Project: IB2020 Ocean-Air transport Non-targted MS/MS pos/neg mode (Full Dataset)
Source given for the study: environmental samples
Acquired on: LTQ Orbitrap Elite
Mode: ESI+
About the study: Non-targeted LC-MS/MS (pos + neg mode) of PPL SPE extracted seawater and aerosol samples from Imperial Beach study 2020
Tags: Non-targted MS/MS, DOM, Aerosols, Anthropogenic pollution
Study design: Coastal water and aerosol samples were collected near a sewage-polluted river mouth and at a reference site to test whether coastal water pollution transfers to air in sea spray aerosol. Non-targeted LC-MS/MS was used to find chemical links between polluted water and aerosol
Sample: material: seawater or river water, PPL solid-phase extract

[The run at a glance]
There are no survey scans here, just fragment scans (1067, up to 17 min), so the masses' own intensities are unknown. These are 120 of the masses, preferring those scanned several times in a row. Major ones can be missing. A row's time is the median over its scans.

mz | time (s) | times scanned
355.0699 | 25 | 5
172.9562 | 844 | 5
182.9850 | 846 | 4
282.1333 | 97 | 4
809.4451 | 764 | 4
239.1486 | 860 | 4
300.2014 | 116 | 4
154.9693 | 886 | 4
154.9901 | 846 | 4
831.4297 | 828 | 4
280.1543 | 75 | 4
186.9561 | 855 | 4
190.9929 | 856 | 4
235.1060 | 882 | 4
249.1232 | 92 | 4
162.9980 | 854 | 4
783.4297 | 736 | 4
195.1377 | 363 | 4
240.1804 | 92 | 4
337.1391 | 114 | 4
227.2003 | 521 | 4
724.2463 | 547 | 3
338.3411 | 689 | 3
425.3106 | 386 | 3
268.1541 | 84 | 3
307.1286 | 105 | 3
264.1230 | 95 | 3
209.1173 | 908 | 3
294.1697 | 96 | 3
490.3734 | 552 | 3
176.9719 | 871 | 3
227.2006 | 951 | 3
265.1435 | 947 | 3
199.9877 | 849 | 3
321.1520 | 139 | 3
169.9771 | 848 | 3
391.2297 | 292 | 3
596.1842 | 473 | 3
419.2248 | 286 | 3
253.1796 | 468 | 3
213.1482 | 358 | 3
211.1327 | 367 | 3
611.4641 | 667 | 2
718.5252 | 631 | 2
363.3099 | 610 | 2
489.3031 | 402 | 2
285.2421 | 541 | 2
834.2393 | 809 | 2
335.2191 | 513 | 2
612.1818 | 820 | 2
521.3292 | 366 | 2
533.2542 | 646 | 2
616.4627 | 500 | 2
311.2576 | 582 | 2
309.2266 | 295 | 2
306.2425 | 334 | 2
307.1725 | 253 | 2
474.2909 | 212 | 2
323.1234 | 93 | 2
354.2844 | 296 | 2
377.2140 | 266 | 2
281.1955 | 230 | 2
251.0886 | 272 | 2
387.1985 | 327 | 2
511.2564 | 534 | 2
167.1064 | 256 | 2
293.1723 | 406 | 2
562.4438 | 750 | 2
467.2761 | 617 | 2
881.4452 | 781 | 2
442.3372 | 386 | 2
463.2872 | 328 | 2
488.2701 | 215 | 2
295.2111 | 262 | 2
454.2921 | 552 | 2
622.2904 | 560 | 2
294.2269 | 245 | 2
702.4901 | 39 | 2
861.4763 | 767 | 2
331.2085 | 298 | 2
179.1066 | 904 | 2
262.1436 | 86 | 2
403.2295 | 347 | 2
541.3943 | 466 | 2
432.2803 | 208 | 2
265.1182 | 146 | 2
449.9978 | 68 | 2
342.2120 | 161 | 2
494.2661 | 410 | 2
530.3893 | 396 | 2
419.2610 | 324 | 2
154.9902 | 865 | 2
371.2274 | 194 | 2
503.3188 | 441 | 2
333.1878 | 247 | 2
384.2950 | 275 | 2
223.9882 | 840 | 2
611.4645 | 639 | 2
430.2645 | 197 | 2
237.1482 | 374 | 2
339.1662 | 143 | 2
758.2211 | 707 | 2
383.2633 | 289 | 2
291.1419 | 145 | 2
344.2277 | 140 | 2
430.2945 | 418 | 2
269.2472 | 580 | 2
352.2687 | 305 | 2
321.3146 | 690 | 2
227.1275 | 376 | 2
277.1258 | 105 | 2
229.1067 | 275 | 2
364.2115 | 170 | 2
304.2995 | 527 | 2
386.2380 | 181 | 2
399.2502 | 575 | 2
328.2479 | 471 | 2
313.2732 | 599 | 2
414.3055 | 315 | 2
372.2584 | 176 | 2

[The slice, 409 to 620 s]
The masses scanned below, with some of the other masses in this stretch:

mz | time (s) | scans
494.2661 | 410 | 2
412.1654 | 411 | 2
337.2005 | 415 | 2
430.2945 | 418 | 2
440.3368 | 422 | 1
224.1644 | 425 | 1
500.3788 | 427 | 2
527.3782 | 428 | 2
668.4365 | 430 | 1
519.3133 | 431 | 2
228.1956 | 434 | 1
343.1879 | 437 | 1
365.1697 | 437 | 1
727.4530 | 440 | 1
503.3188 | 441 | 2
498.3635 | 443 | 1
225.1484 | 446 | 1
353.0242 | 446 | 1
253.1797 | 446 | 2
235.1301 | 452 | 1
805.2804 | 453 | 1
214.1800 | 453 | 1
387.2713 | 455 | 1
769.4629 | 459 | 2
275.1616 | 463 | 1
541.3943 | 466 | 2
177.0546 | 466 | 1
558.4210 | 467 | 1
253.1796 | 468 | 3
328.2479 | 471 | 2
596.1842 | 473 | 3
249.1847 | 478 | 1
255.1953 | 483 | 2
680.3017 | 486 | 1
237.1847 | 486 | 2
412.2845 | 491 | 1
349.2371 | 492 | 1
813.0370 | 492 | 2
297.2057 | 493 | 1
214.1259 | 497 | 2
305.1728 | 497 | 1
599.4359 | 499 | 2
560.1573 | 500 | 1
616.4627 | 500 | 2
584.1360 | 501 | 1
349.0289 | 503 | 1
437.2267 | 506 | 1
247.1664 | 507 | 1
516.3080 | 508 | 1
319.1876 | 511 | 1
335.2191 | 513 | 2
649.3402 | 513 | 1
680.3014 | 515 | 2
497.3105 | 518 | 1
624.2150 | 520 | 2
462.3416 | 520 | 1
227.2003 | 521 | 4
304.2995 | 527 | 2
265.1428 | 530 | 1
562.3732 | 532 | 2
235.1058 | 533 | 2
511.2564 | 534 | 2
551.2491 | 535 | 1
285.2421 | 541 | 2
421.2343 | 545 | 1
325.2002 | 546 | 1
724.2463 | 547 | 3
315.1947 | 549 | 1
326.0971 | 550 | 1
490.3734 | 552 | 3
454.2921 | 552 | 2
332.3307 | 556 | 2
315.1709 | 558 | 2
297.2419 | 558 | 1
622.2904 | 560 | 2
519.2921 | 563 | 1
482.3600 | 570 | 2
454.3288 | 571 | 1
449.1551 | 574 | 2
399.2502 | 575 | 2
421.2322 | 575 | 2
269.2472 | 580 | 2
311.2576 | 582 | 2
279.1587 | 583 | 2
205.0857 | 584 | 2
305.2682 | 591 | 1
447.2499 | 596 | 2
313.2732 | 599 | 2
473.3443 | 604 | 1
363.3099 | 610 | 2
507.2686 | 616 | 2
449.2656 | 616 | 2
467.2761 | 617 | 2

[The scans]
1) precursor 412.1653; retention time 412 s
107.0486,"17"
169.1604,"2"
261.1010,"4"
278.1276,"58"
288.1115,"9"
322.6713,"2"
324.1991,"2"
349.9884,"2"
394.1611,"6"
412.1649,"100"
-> Assigned product ions: 288.1115 C18H14N3O+, 278.1276 C17H16N3O+, 107.0486 C7H7O+. [M+H]+ of Coelenteramide (C25H21N3O3); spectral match. O=C(Cc1ccc(O)cc1)Nc1ncc(-c2ccc(O)cc2)nc1Cc1ccccc1

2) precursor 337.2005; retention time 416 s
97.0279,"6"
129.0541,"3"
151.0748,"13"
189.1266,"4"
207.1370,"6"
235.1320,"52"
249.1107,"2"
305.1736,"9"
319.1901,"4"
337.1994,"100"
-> Assigned product ions: 305.1736 C18H25O4+, 235.1320 C14H19O3+, 207.1370 C13H19O2+, 189.1266 C13H17O+, 151.0748 C9H11O2+, 97.0279 C5H5O2+. The ion is C19H29O5+.

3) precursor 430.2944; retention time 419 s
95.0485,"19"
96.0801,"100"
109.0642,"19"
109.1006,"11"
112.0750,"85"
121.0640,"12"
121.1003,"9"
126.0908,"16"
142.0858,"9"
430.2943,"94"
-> Fragment formulas: 112.0750 C6H10NO+, 96.0801 C6H10N+. The ion is C26H40NO4+.

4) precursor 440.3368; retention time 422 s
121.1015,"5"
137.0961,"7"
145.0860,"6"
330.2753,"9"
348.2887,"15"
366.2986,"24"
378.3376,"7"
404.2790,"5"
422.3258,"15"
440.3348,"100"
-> Assigned product ions: 366.2986 C22H40NO3+, 348.2887 C22H38NO2+. The ion is C25H46NO5+.

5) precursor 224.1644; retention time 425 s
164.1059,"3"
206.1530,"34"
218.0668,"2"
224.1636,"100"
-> Assigned ions: 206.1530 C13H20NO+, 164.1059 C10H14NO+. The ion is C13H22NO2+.

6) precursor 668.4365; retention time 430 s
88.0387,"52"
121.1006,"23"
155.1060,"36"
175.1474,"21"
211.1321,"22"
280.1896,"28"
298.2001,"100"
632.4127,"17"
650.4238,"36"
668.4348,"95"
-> Fragments: 650.4238 C36H60NO9+, 298.2001 C16H28NO4+, 155.1060 C9H15O2+, 88.0387 C3H6NO2+. The ion is C36H62NO10+.

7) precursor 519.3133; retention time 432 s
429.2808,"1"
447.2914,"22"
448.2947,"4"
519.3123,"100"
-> Likely formula C24H48O10 ([M+Na]+, ion C24H48NaO10+).
Candidates for C24H48O10 [M+Na]+, with the chance of each: 39% CCCCCCCOCCOCCOCCOCCOCCOCCOCCOCCC(=O)O; 6% CC(O)COC(C)COC(C)COC(C)COC(C)COC(C)COC(C)COCCC(=O)O; 55% something else

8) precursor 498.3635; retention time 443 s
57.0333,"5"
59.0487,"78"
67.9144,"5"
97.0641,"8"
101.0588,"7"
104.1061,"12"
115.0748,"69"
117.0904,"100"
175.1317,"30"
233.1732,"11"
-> Fragments: 233.1732 C12H25O4+, 175.1317 C9H19O3+, 117.0904 C6H13O2+, 115.0748 C6H11O2+, 97.0641 C6H9O+, 59.0487 C3H7O+. Likely formula C24H48O9 ([M+NH4]+, ion C24H52NO9+).

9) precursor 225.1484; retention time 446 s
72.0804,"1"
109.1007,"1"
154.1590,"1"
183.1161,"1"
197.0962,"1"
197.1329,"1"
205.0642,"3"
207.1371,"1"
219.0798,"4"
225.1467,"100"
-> The ion is C13H21O3+. A better scan would help confirm this.

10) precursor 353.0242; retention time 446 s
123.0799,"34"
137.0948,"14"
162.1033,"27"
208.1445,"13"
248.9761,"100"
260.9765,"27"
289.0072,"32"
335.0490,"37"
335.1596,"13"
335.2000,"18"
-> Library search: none. No formula scored well. Losses from the precursor: CH2O2 + H2O to 289.0072. Fragments with one fitting formula: 123.0799 C8H11O+.

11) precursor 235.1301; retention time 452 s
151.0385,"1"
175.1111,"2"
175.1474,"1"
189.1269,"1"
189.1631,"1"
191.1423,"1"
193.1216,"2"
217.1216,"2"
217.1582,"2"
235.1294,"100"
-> Best ion formula, uncertain: C12H20NaO3+. A better scan would help confirm this.

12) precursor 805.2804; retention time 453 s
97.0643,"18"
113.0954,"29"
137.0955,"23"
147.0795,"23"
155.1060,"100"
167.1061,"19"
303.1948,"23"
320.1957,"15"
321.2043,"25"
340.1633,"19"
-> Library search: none. No formula scored well. Fragments with one fitting formula: 167.1061 C10H15O2+, 155.1060 C9H15O2+, 147.0795 C10H11O+, 137.0955 C9H13O+, 113.0954 C7H13O+.

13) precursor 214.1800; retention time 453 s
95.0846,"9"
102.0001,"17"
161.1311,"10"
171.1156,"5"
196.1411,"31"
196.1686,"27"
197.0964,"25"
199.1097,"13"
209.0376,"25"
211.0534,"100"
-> The ion is C12H24NO2+. A better scan would help confirm this.

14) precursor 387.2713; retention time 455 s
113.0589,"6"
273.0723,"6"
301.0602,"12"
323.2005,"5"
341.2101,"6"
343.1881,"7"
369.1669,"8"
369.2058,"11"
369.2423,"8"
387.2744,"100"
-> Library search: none. No formula scored well. Fragments with one fitting formula: 113.0589 C6H9O2+.

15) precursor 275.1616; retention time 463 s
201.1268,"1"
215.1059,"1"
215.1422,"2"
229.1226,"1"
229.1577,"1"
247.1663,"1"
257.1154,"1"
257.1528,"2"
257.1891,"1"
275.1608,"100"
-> The ion is C15H24NaO3+. This ion alone may not settle the call.

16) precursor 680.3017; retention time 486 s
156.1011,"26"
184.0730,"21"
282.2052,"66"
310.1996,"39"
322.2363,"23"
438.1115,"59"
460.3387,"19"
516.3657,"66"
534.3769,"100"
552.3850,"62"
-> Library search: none. No formula scored well. Fragments with one fitting formula: 156.1011 C8H14NO2+.

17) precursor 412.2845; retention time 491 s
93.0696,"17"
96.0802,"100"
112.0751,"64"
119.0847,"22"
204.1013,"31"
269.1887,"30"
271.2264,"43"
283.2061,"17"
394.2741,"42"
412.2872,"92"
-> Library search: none. No formula scored well. Fragments with one fitting formula: 119.0847 C9H11+, 112.0751 C6H10NO+, 96.0802 C6H10N+, 93.0696 C7H9+.

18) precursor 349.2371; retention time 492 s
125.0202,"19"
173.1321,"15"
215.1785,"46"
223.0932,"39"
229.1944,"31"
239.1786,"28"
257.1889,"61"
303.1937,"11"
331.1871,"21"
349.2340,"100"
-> Peaks explained: 257.1889 C18H25O+, 229.1944 C17H25+, 215.1785 C16H23+. Likely formula C21H32O4 ([M+H]+, ion C21H33O4+).

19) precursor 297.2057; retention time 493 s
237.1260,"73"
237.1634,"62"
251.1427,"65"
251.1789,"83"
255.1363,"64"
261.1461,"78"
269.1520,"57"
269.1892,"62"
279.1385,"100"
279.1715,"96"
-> Best ion formula, uncertain: C17H29O4+. The call may need more than this one scan.

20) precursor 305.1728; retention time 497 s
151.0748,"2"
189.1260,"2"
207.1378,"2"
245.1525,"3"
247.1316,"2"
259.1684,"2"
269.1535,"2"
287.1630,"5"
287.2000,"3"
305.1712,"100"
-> Likely formula C16H26O4 ([M+Na]+, ion C16H26NaO4+). A better scan would help confirm this.

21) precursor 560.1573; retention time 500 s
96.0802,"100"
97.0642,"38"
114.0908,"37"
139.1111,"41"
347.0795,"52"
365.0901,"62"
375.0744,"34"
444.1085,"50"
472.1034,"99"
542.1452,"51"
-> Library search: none. Ranked ion formulas (unconfirmed): C30H27ClN3O6+, score 0.10. Losses from the precursor: H2O to 542.1452. Fragments with one fitting formula: 139.1111 C9H15O+, 114.0908 C6H12NO+, 97.0642 C6H9O+, 96.0802 C6H10N+.

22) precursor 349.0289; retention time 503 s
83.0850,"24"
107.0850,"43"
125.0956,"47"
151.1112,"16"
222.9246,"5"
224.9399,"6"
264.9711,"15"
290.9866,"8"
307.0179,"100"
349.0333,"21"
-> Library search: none. Ranked ion formulas (unconfirmed): C14H14BrN4O2+, score 0.42. Losses from the precursor: C2H2O to 307.0179. Fragments with one fitting formula: 125.0956 C8H13O+, 107.0850 C8H11+, 83.0850 C6H11+.

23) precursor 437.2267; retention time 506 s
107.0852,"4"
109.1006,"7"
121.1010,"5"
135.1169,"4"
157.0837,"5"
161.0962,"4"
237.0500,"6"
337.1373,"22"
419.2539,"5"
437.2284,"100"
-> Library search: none. No formula scored well. Fragments with one fitting formula: 121.1010 C9H13+, 109.1006 C8H13+, 107.0852 C8H11+.

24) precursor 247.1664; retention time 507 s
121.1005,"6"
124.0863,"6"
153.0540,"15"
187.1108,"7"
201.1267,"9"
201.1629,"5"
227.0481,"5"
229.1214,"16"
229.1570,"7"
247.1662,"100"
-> Best ion formula, uncertain: C12H19N6+. The call may need more than this one scan.

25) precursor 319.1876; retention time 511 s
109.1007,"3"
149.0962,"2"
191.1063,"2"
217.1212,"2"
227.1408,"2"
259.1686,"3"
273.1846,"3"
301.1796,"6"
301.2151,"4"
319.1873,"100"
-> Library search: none. No formula scored well. Fragments with one fitting formula: 109.1007 C8H13+.

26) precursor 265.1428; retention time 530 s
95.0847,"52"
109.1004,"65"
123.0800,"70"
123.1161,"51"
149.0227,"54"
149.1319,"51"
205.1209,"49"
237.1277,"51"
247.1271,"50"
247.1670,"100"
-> Assigned product ions: 149.0227 C8H5O3+, 123.0800 C8H11O+, 109.1004 C8H13+, 95.0847 C7H11+. Best ion formula, uncertain: C15H21O4+.

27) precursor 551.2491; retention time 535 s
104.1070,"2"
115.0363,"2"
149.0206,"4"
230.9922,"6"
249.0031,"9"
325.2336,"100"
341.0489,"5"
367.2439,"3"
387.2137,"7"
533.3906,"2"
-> Fragments: 341.0489 C9H18NaO10S+, 325.2336 C17H34NaO4+, 249.0031 C6H10NaO7S+. Likely the lipid SQMG 14:0 (C23H44O11S, [M+Na]+).

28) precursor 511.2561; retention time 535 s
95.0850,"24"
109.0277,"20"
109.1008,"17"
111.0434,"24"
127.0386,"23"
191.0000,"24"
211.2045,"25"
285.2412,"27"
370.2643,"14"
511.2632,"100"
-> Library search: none. No formula scored well. Fragments with one fitting formula: 127.0386 C6H7O3+, 111.0434 C6H7O2+, 109.1008 C8H13+, 109.0277 C6H5O2+, 95.0850 C7H11+.

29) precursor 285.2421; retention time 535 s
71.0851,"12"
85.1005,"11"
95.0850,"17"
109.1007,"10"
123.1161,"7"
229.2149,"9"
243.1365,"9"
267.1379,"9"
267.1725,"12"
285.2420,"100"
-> Fragment formulas: 95.0850 C7H11+, 71.0851 C5H11+. The ion is C17H33O3+.

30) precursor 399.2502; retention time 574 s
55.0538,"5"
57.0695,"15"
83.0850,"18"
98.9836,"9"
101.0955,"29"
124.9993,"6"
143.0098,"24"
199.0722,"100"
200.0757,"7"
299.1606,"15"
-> Fragment formulas: 199.0722 C6H16O5P+, 143.0098 C2H8O5P+, 101.0955 C6H13O+. [M+H]+, C18H39O7P, CCCCOCCOP(=O)(OCCOCCCC)OCCOCCCC, Tri(butoxyethyl)phosphate [level 2]

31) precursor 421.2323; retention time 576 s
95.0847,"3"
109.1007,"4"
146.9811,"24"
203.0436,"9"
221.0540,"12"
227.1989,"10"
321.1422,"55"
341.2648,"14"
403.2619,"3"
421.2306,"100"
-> Comes out with scan 30, and the two masses fit one molecule, C18H39O7P, as [M+H]+ there and [M+Na]+ here. Assigned ions: 341.2648 C18H38NaO4+, 321.1422 C12H27NaO6P+, 227.1989 C14H27O2+, 221.0540 C6H15NaO5P+, 203.0436 C6H13NaO4P+, 146.9811 C2H5NaO4P+. [M+Na]+ of C18H39O7P; probably Tri(butoxyethyl)phosphate, CCCCOCCOP(=O)(OCCOCCCC)OCCOCCCC or a near isomer.
Candidates for C18H39O7P [M+Na]+, with the chance of each: 32% Tri(butoxyethyl)phosphate, CCCCOCCOP(=O)(OCCOCCCC)OCCOCCCC; 14% tris(6-hydroxyhexyl) phosphate, O=P(OCCCCCCO)(OCCCCCCO)OCCCCCCO; 5% tris[2-(2-methylpropoxy)ethyl] phosphate, CC(C)COCCOP(=O)(OCCOCC(C)C)OCCOCC(C)C; 49% something else

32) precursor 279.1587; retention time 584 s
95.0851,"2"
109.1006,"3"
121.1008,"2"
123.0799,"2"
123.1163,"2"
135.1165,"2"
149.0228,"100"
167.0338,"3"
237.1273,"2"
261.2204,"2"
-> Likely formula C16H22O4 ([M+H]+, ion C16H23O4+).

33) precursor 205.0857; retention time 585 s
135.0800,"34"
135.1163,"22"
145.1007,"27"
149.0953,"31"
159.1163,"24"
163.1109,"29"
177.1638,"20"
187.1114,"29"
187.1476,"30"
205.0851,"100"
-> Assigned product ions: 149.0953 C10H13O+, 135.0800 C9H11O+. The ion is C12H13O3+. Possibly formed in the source.

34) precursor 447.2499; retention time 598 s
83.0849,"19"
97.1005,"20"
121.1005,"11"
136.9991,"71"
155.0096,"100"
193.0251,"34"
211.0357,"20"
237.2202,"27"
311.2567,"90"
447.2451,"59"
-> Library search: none. Ranked ion formulas (unconfirmed): C22H40O7P+, score 0.38. Fragments with one fitting formula: 121.1005 C9H13+, 97.1005 C7H13+, 83.0849 C6H11+.

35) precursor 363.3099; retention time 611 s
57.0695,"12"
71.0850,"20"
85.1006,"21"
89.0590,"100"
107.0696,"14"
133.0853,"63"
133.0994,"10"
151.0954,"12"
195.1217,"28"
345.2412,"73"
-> [M+H]+ of C20H42O5; a weak lead is 3,6,9,12-Tetraoxatetracosan-1-ol, CCCCCCCCCCCCOCCOCCOCCOCCO or something close to it. A better scan would help confirm this.

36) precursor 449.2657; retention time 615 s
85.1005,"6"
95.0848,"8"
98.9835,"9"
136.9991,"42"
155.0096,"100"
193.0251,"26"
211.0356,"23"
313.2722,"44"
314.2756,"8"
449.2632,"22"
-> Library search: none. Ranked ion formulas (unconfirmed): C22H42O7P+, score 0.41. Fragments with one fitting formula: 95.0848 C7H11+, 85.1005 C6H13+.

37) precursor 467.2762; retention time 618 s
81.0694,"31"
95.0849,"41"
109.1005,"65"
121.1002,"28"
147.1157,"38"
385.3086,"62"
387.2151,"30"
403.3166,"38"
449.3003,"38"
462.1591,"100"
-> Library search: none. No formula scored well. Fragments with one fitting formula: 147.1157 C11H15+, 121.1002 C9H13+, 109.1005 C8H13+, 95.0849 C7H11+, 81.0694 C6H9+.

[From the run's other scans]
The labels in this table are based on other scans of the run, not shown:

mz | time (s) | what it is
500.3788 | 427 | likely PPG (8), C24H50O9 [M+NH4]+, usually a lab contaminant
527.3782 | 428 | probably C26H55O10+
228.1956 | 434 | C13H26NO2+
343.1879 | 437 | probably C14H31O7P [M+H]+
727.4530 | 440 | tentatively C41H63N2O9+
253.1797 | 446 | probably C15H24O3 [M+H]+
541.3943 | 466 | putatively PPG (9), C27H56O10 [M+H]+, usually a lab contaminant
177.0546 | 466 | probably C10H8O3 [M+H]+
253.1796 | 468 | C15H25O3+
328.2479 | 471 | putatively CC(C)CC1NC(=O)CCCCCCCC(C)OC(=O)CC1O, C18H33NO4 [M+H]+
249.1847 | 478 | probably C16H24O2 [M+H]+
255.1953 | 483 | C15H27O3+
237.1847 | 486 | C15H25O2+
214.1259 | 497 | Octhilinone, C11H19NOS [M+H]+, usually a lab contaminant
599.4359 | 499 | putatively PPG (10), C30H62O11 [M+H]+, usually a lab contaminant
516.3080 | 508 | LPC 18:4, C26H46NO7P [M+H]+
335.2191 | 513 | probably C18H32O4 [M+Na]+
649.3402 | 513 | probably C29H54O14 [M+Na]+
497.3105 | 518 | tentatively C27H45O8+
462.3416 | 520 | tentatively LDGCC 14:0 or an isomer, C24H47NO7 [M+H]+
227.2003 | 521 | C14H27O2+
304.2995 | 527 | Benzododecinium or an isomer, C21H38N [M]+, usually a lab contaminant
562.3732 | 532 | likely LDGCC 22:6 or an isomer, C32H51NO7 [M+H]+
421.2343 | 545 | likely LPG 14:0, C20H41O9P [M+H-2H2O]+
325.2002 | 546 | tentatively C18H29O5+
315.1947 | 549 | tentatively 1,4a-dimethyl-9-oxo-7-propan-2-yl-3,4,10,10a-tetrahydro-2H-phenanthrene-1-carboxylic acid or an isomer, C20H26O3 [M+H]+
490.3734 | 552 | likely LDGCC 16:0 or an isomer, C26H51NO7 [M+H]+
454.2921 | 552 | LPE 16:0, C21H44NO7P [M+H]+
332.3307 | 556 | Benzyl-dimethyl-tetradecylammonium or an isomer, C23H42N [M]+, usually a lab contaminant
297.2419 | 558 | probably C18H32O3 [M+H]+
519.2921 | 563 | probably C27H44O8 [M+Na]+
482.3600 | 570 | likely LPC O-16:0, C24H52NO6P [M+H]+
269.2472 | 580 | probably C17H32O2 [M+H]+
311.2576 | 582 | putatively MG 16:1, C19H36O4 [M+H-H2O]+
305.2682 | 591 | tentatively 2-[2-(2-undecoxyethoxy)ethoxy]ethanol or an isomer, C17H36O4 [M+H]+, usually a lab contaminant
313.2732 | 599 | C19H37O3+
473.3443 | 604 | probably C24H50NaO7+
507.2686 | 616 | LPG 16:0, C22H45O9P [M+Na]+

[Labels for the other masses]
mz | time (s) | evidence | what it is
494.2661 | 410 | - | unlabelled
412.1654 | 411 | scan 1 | putatively Coelenteramide, C25H21N3O3 [M+H]+
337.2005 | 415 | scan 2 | C19H29O5+
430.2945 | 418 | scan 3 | C26H40NO4+
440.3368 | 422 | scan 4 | C25H46NO5+
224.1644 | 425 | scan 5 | C13H22NO2+
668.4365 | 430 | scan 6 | C36H62NO10+
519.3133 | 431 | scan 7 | probably C24H48O10 [M+Na]+
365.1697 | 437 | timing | probably [M+Na]+ of the molecule that gives 343.1879 (C14H31O7P)
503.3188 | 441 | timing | probably [M+Na]+ of the molecule that gives 498.3635 (C24H48O9)
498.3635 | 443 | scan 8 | probably C24H48O9 [M+NH4]+
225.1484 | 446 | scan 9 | probably C13H21O3+
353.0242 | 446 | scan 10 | unlabelled
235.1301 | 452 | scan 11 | tentatively C12H20NaO3+
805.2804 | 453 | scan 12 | unlabelled
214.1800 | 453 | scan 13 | probably C12H24NO2+
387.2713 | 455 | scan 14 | unlabelled
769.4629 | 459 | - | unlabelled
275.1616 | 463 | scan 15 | probably C15H24NaO3+
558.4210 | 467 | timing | probably [M+NH4]+ of the molecule that gives 541.3943 (putatively PPG (9)), usually a lab contaminant
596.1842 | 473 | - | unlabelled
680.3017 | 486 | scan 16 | unlabelled
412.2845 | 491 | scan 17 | unlabelled
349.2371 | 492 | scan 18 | probably C21H32O4 [M+H]+
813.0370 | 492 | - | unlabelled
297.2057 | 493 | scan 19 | tentatively C17H29O4+
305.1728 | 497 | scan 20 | probably C16H26O4 [M+Na]+
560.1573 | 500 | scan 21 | unlabelled
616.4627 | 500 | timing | probably [M+NH4]+ of the molecule that gives 599.4359 (putatively PPG (10)), usually a lab contaminant
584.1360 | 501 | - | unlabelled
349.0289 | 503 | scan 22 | unlabelled
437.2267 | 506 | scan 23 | unlabelled
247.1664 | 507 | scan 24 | tentatively C12H19N6+
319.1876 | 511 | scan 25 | unlabelled
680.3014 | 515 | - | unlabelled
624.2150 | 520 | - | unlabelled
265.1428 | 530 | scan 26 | tentatively C15H21O4+
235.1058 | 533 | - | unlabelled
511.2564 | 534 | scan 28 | unlabelled
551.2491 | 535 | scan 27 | likely SQMG 14:0, C23H44O11S [M+Na]+
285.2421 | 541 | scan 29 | probably C17H33O3+
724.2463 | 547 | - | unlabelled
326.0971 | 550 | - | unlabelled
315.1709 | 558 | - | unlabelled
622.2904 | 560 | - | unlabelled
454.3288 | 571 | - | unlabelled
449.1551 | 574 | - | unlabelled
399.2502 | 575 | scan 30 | putatively Tri(butoxyethyl)phosphate, C18H39O7P [M+H]+, usually a lab contaminant
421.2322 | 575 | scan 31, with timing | probably [M+Na]+ of the molecule that gives 399.2502 (putatively Tri(butoxyethyl)phosphate), usually a lab contaminant
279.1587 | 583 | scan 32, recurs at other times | probably C16H22O4 [M+H]+ (perhaps background, or a peak's tail)
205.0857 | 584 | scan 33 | probably C12H13O3+
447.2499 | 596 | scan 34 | unlabelled
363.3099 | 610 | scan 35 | tentatively 3,6,9,12-Tetraoxatetracosan-1-ol or an isomer, C20H42O5 [M+H]+, usually a lab contaminant
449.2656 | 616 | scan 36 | unlabelled
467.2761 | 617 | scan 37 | unlabelled

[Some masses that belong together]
- At 437 s, 2 masses probably come from one molecule, C14H31O7P: 343.1879 [M+H]+ and 365.1697 [M+Na]+.
- At 443 s, 2 masses probably come from one molecule, C24H48O9: 498.3635 [M+NH4]+ and 503.3188 [M+Na]+.
- At 466 s, 2 masses probably come from one molecule, putatively PPG (9) (C27H56O10), usually a lab contaminant: 541.3943 [M+H]+ and 558.4210 [M+NH4]+.
- At 499 s, 2 masses probably come from one molecule, putatively PPG (10) (C30H62O11), usually a lab contaminant: 599.4359 [M+H]+ and 616.4627 [M+NH4]+.
- At 575 s, 2 masses probably come from one molecule, putatively Tri(butoxyethyl)phosphate (C18H39O7P), usually a lab contaminant: 399.2502 [M+H]+ and 421.2322 [M+Na]+.